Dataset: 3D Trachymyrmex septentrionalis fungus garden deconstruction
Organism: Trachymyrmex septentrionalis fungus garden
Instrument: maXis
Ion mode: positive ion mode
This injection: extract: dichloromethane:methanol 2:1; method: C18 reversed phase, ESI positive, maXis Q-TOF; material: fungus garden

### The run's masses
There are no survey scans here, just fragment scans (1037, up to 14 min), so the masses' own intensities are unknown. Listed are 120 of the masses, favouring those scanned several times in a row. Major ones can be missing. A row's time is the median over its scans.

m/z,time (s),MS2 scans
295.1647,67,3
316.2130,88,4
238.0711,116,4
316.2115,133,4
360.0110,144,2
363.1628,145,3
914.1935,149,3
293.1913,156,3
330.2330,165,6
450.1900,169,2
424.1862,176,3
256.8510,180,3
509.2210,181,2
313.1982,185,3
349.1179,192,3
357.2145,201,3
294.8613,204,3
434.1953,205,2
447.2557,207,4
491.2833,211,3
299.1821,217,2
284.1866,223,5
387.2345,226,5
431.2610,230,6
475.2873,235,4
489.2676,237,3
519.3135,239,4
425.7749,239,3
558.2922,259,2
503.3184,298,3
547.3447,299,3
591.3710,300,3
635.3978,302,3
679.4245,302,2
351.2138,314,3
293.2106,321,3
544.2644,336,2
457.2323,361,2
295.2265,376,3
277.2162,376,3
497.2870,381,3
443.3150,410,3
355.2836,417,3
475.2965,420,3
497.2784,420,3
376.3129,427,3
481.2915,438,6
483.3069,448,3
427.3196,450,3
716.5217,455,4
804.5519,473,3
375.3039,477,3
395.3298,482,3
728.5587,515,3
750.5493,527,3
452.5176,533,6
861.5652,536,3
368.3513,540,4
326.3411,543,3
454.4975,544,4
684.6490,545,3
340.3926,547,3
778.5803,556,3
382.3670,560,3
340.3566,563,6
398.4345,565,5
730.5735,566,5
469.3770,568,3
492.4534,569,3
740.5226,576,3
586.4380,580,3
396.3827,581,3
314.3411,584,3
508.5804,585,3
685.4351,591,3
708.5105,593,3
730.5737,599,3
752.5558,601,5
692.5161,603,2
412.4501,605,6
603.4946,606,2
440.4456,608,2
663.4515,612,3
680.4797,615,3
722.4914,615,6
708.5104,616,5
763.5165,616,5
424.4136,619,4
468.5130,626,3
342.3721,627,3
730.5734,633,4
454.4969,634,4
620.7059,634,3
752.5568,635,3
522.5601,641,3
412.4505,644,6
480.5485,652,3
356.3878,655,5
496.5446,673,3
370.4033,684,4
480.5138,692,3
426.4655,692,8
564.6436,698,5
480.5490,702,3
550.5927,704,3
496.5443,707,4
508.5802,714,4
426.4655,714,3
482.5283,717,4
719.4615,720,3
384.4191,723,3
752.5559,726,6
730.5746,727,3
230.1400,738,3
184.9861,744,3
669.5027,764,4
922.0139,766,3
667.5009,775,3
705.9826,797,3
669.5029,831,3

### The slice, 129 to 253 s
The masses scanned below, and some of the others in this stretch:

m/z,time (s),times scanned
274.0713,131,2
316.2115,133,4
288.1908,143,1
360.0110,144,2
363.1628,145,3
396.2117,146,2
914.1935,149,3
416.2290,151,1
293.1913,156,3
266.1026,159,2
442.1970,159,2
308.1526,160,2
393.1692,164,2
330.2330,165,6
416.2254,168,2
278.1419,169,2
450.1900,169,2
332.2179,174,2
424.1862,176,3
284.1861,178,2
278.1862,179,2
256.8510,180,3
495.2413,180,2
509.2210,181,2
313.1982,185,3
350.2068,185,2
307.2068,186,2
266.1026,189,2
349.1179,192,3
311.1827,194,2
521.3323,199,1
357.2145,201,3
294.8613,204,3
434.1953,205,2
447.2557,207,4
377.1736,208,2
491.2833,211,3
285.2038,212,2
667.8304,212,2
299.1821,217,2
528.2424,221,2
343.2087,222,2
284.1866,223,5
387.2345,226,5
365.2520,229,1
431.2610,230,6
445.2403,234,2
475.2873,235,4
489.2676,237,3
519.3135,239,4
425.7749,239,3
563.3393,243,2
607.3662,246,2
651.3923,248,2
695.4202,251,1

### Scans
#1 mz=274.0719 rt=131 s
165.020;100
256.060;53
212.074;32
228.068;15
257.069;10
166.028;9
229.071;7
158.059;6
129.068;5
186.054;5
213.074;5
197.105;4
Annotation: Composition C14H12NO5+; not identified further. A better scan would help confirm this.

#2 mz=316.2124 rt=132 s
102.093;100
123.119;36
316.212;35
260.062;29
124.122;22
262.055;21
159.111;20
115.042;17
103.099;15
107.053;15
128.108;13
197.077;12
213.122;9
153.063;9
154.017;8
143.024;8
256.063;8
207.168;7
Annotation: Ion formula probably C16H30NO5+. A better scan would help confirm this.

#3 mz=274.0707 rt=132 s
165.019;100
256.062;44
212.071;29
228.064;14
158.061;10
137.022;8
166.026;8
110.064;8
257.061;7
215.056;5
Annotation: Likely formula C14H11NO5 ([M+H]+, ion C14H12NO5+). (p = 0.84).
Peak assignments: 256.062 C14H10NO4+ (loss of H2O); 212.071 C13H10NO2+ (loss of CH2O3); 165.019 C8H5O4+; 158.061 C10H8NO+

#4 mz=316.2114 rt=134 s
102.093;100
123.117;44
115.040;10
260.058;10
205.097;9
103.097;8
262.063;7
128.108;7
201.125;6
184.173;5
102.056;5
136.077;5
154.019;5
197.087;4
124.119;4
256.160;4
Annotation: Composition C16H30NO5+; not identified further. A better scan would help confirm this. Much of the strong signal is not assigned to this ion.

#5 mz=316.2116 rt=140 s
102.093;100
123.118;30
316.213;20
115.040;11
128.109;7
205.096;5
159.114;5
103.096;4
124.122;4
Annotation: Ion formula probably C16H30NO5+. A better scan would help confirm this. Much of the strong signal is not assigned to this ion.

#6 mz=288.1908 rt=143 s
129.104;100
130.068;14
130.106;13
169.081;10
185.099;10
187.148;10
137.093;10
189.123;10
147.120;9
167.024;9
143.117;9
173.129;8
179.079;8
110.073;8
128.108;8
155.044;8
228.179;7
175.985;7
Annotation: Likely formula C13H25N3O4 ([M+H]+, ion C13H26N3O4+). (p = 0.80).
Peak assignments: 189.123 C8H17N2O3+ (loss of C5H9NO); 173.129 C8H17N2O2+; 137.093 C4H13N2O3+; 129.104 C6H13N2O+; 128.108 C7H14NO+

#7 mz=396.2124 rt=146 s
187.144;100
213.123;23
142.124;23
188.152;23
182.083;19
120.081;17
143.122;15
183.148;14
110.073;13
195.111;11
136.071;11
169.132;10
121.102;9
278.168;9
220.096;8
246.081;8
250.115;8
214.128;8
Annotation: Likely formula C19H29N3O6 ([M+H]+, ion C19H30N3O6+). (p = 0.78).
Chance of each structure for C19H29N3O6 [M+H]+: 0.31 Thr-Ile-Tyr, CCC(C)C(NC(=O)C(N)C(C)O)C(=O)NC(Cc1ccc(O)cc1)C(=O)O; 0.16 Thr-Leu-Tyr, CC(C)CC(NC(=O)C(N)C(C)O)C(=O)NC(Cc1ccc(O)cc1)C(=O)O; 0.04 Leu-Thr-Tyr, CC(C)CC(N)C(=O)NC(C(=O)NC(Cc1ccc(O)cc1)C(=O)O)C(C)O; 0.04 Ile-Thr-Tyr, CCC(C)C(N)C(=O)NC(C(=O)NC(Cc1ccc(O)cc1)C(=O)O)C(C)O; 0.45 other
Peak assignments: 278.168 C18H20N3+; 220.096 C12H14NO3+; 187.144 C9H19N2O2+; 182.083 C9H12NO3+; 142.124 C8H16NO+; 136.071 C3H10N3O3+; 121.102 C9H13+; 120.081 C8H10N+

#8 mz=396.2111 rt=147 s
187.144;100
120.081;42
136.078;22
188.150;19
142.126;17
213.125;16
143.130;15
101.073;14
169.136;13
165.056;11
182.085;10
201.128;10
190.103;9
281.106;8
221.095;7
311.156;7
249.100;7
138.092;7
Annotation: Ion formula probably C19H30N3O6+. (p = 0.58).
Chance of each structure for C19H29N3O6 [M+H]+: 0.16 Thr-Ile-Tyr, CCC(C)C(NC(=O)C(N)C(C)O)C(=O)NC(Cc1ccc(O)cc1)C(=O)O; 0.07 Thr-Leu-Tyr, CC(C)CC(NC(=O)C(N)C(C)O)C(=O)NC(Cc1ccc(O)cc1)C(=O)O; 0.03 Leu-Thr-Tyr, CC(C)CC(N)C(=O)NC(C(=O)NC(Cc1ccc(O)cc1)C(=O)O)C(C)O; 0.74 other
Peak assignments: 213.125 C10H17N2O3+; 201.128 C14H17O+; 187.144 C9H19N2O2+; 182.085 C12H10N2+•; 138.092 C8H12NO+; 120.081 C8H10N+

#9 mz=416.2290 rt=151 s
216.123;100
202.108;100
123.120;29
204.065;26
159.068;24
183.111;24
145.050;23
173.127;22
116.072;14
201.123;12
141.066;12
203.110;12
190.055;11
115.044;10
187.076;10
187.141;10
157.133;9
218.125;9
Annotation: Small ions: 141.066 C6H9N2O2+, 116.072 C5H10NO2+.

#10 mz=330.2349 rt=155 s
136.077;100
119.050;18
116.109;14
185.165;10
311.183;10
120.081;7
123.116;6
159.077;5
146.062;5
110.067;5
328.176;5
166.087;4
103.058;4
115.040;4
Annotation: Small ions: 120.081 C8H10N+.

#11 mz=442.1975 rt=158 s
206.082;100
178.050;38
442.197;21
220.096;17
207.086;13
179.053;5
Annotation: Ion formula probably C23H28N3O6+. (p = 0.79).
Peak assignments: 442.197 precursor; 220.096 C12H14NO3+; 206.082 C11H12NO3+; 178.050 C9H8NO3+

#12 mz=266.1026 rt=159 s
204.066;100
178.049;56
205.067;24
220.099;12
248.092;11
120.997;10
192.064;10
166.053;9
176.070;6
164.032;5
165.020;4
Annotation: Neutral losses: H2O to 248.092, CH2O2 to 220.099. Formula candidates: C13H16NO5+, score 0.94. If right, neutral C13H15NO5, [M+H]+. Under C13H16NO5+: fragments: 248.092 C13H14NO4+, 204.066 C11H10NO3+, 178.049 C9H8NO3+.

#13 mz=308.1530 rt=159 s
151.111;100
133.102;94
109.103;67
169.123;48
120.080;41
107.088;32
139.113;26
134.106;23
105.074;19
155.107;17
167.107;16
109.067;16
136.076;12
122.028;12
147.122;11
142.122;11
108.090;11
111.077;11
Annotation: Likely formula C13H25NO5S ([M+H]+, ion C13H26NO5S+). (p = 0.87). Class: Carboxylic acids and derivatives. A better scan would help confirm this.
Peak assignments: 169.123 C10H17O2+; 167.107 C10H15O2+; 155.107 C9H15O2+; 151.111 C10H15O+; 147.122 C8H19S+; 139.113 C9H15O+; 136.076 C8H10NO+; 133.102 C10H13+; 122.028 C3H8NO2S+; 109.103 C8H13+; 105.074 C5H13S+

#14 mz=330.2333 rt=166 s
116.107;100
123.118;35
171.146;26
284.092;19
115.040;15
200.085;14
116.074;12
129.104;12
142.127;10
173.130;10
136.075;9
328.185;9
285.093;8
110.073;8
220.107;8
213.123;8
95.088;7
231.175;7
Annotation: Small ions: 129.104 C6H13N2O+, 123.118 C9H15+, 115.040 C5H7O3+.

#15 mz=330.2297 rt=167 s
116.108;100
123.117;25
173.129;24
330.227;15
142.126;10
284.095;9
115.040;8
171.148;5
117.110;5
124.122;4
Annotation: Ion formula probably C17H32NO5+. A better scan would help confirm this. (p = 0.68).
Peak assignments: 330.227 precursor; 123.117 C9H15+; 116.108 C6H14NO+; 115.040 C5H7O3+

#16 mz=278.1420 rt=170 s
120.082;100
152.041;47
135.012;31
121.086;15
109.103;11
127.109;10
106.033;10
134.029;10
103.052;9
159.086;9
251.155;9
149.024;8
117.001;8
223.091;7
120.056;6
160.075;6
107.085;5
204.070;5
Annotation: Likely formula C12H23NO4S ([M+H]+, ion C12H24NO4S+). (p = 0.90). Class: Carboxylic acids and derivatives. A better scan would help confirm this.
Chance of each structure for C12H23NO4S [M+H]+: 0.14 CCCCCCCC(=O)S(=O)CCC(N)C(=O)O (in silico); 0.86 other
Peak assignments: 204.070 C8H14NO3S+ (loss of C4H10O); 160.075 C10H10NO+; 135.012 C4H7O3S+; 120.082 C8H10N+; 117.001 C4H5O2S+; 107.085 C8H11+; 106.033 C3H8NOS+

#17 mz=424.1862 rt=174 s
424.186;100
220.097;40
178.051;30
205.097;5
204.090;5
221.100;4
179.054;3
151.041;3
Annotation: Likely formula C23H25N3O5 ([M+H]+, ion C23H26N3O5+). (p = 0.82).
Peak assignments: 424.186 precursor; 220.097 C12H14NO3+; 205.097 C11H13N2O2+; 204.090 C11H12N2O2+•; 178.051 C9H8NO3+

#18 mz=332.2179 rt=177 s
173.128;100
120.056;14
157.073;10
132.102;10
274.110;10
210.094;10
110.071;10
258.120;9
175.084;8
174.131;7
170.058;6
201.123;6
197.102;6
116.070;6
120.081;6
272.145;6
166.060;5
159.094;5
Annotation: Ion formula probably C15H30N3O5+. (p = 0.60).
Chance of each structure for C15H29N3O5 [M+H]+: 0.15 Ser-Ile-Ile, CCC(C)C(NC(=O)C(NC(=O)C(N)CO)C(C)CC)C(=O)O; 0.13 Thr-Val-Leu, CC(C)CC(NC(=O)C(NC(=O)C(N)C(C)O)C(C)C)C(=O)O; 0.10 Ser-Leu-Leu, CC(C)CC(NC(=O)C(CC(C)C)NC(=O)C(N)CO)C(=O)O; 0.07 Ser-Leu-Ile, CCC(C)C(NC(=O)C(CC(C)C)NC(=O)C(N)CO)C(=O)O; 0.05 Ser-Ile-Leu, CCC(C)C(NC(=O)C(N)CO)C(=O)NC(CC(C)C)C(=O)O; 0.50 other
Peak assignments: 201.123 C9H17N2O3+; 173.128 C8H17N2O2+; 132.102 C6H14NO2+; 120.081 C8H10N+; 120.056 C6H6N3+; 116.070 C5H10NO2+; 110.071 C5H8N3+

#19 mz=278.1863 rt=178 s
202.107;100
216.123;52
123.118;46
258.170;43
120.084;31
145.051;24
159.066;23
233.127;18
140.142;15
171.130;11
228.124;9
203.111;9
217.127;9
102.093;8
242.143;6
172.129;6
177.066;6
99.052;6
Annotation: Small ions: 123.118 C9H15+, 102.093 C5H12NO+.

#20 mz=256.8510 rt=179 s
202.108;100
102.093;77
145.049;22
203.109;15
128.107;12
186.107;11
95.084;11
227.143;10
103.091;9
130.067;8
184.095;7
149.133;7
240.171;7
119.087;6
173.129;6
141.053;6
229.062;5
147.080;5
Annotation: Unknown.

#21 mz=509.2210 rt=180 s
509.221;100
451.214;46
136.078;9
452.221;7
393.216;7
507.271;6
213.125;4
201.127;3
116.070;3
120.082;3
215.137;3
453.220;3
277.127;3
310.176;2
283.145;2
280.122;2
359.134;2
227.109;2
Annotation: Small ions: 120.082 C8H10N+, 116.070 C5H10NO2+.

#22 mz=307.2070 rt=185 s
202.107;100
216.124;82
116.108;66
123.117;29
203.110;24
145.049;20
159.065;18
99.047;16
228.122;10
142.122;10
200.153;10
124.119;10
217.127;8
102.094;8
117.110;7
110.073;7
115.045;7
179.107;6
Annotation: Small ions: 123.117 C9H15+, 116.108 C6H14NO+.

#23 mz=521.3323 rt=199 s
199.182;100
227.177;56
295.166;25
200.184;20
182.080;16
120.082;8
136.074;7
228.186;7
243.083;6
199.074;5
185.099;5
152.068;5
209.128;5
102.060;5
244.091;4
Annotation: Ion formula probably C27H45N4O6+. (p = 0.59).
Peak assignments: 295.166 C15H23N2O4+; 243.083 C18H11O+; 227.177 C12H23N2O2+; 209.128 C11H17N2O2+; 199.182 C11H23N2O+; 152.068 C3H10N3O4+; 120.082 C8H10N+

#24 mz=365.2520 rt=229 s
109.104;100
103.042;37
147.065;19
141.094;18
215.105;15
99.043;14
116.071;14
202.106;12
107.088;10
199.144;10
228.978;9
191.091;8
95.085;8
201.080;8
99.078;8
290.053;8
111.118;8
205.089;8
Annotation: Composition C18H37O7+; not identified further. This ion alone may not settle the call. Much of the strong signal is not assigned to this ion.

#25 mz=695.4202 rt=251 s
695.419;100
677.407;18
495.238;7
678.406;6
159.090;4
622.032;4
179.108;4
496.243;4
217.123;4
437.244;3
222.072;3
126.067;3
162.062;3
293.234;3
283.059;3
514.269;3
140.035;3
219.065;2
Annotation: Small ions: 140.035 C6H6NO3+.

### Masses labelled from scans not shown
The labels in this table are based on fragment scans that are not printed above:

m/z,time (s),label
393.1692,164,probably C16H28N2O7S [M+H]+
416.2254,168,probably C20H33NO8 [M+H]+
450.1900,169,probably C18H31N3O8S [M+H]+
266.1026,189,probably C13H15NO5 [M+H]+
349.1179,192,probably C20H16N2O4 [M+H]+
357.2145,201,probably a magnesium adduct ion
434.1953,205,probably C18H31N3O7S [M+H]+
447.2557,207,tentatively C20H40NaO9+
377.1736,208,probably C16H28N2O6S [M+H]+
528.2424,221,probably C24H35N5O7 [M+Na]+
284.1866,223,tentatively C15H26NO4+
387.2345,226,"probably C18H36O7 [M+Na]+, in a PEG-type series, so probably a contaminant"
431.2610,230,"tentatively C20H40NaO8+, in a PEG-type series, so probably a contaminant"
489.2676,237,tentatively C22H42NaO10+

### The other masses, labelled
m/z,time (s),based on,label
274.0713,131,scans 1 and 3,probably C14H11NO5 [M+H]+
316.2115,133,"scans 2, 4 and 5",tentatively C16H30NO5+
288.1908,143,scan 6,probably C13H25N3O4 [M+H]+
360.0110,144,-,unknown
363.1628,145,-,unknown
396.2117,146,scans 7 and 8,probably C19H29N3O6 [M+H]+
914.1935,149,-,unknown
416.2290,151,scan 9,unknown
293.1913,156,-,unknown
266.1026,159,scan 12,unknown
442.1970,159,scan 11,tentatively C23H28N3O6+
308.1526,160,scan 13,probably C13H25NO5S [M+H]+
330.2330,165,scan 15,tentatively C17H32NO5+
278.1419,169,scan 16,probably C12H23NO4S [M+H]+
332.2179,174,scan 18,tentatively C15H30N3O5+
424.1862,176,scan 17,probably C23H25N3O5 [M+H]+
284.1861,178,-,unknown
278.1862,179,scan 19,unknown
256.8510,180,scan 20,unknown
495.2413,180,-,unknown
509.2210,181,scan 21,unknown
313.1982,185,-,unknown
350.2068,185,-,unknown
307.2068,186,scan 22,unknown
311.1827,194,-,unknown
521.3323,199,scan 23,tentatively C27H45N4O6+
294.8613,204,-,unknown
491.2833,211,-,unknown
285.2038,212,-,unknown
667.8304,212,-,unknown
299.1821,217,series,"likely a PEG-type polymer or detergent, one of a series with steps of C2H4O"
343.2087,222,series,"likely a PEG-type polymer or detergent, one of a series with steps of C2H4O"
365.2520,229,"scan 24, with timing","probably [M+H]+ of the molecule that gives 387.2345 (C18H36O7), in a PEG-type series, so probably a contaminant"
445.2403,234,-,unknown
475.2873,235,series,"likely a PEG-type polymer or detergent, one of a series with steps of C2H4O"
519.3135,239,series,"likely a PEG-type polymer or detergent, one of a series with steps of C2H4O"
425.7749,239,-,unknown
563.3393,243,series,"likely a PEG-type polymer or detergent, one of a series with steps of C2H4O"
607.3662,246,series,"likely a PEG-type polymer or detergent, one of a series with steps of C2H4O"
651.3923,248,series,"likely a PEG-type polymer or detergent, one of a series with steps of C2H4O"
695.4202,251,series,"likely a PEG-type polymer or detergent, one of a series with steps of C2H4O"

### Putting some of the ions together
- At 226 s, 2 masses probably come from one molecule, C18H36O7, in a PEG-type series, so probably a contaminant: 387.2345 [M+Na]+ and 365.2520 [M+H]+.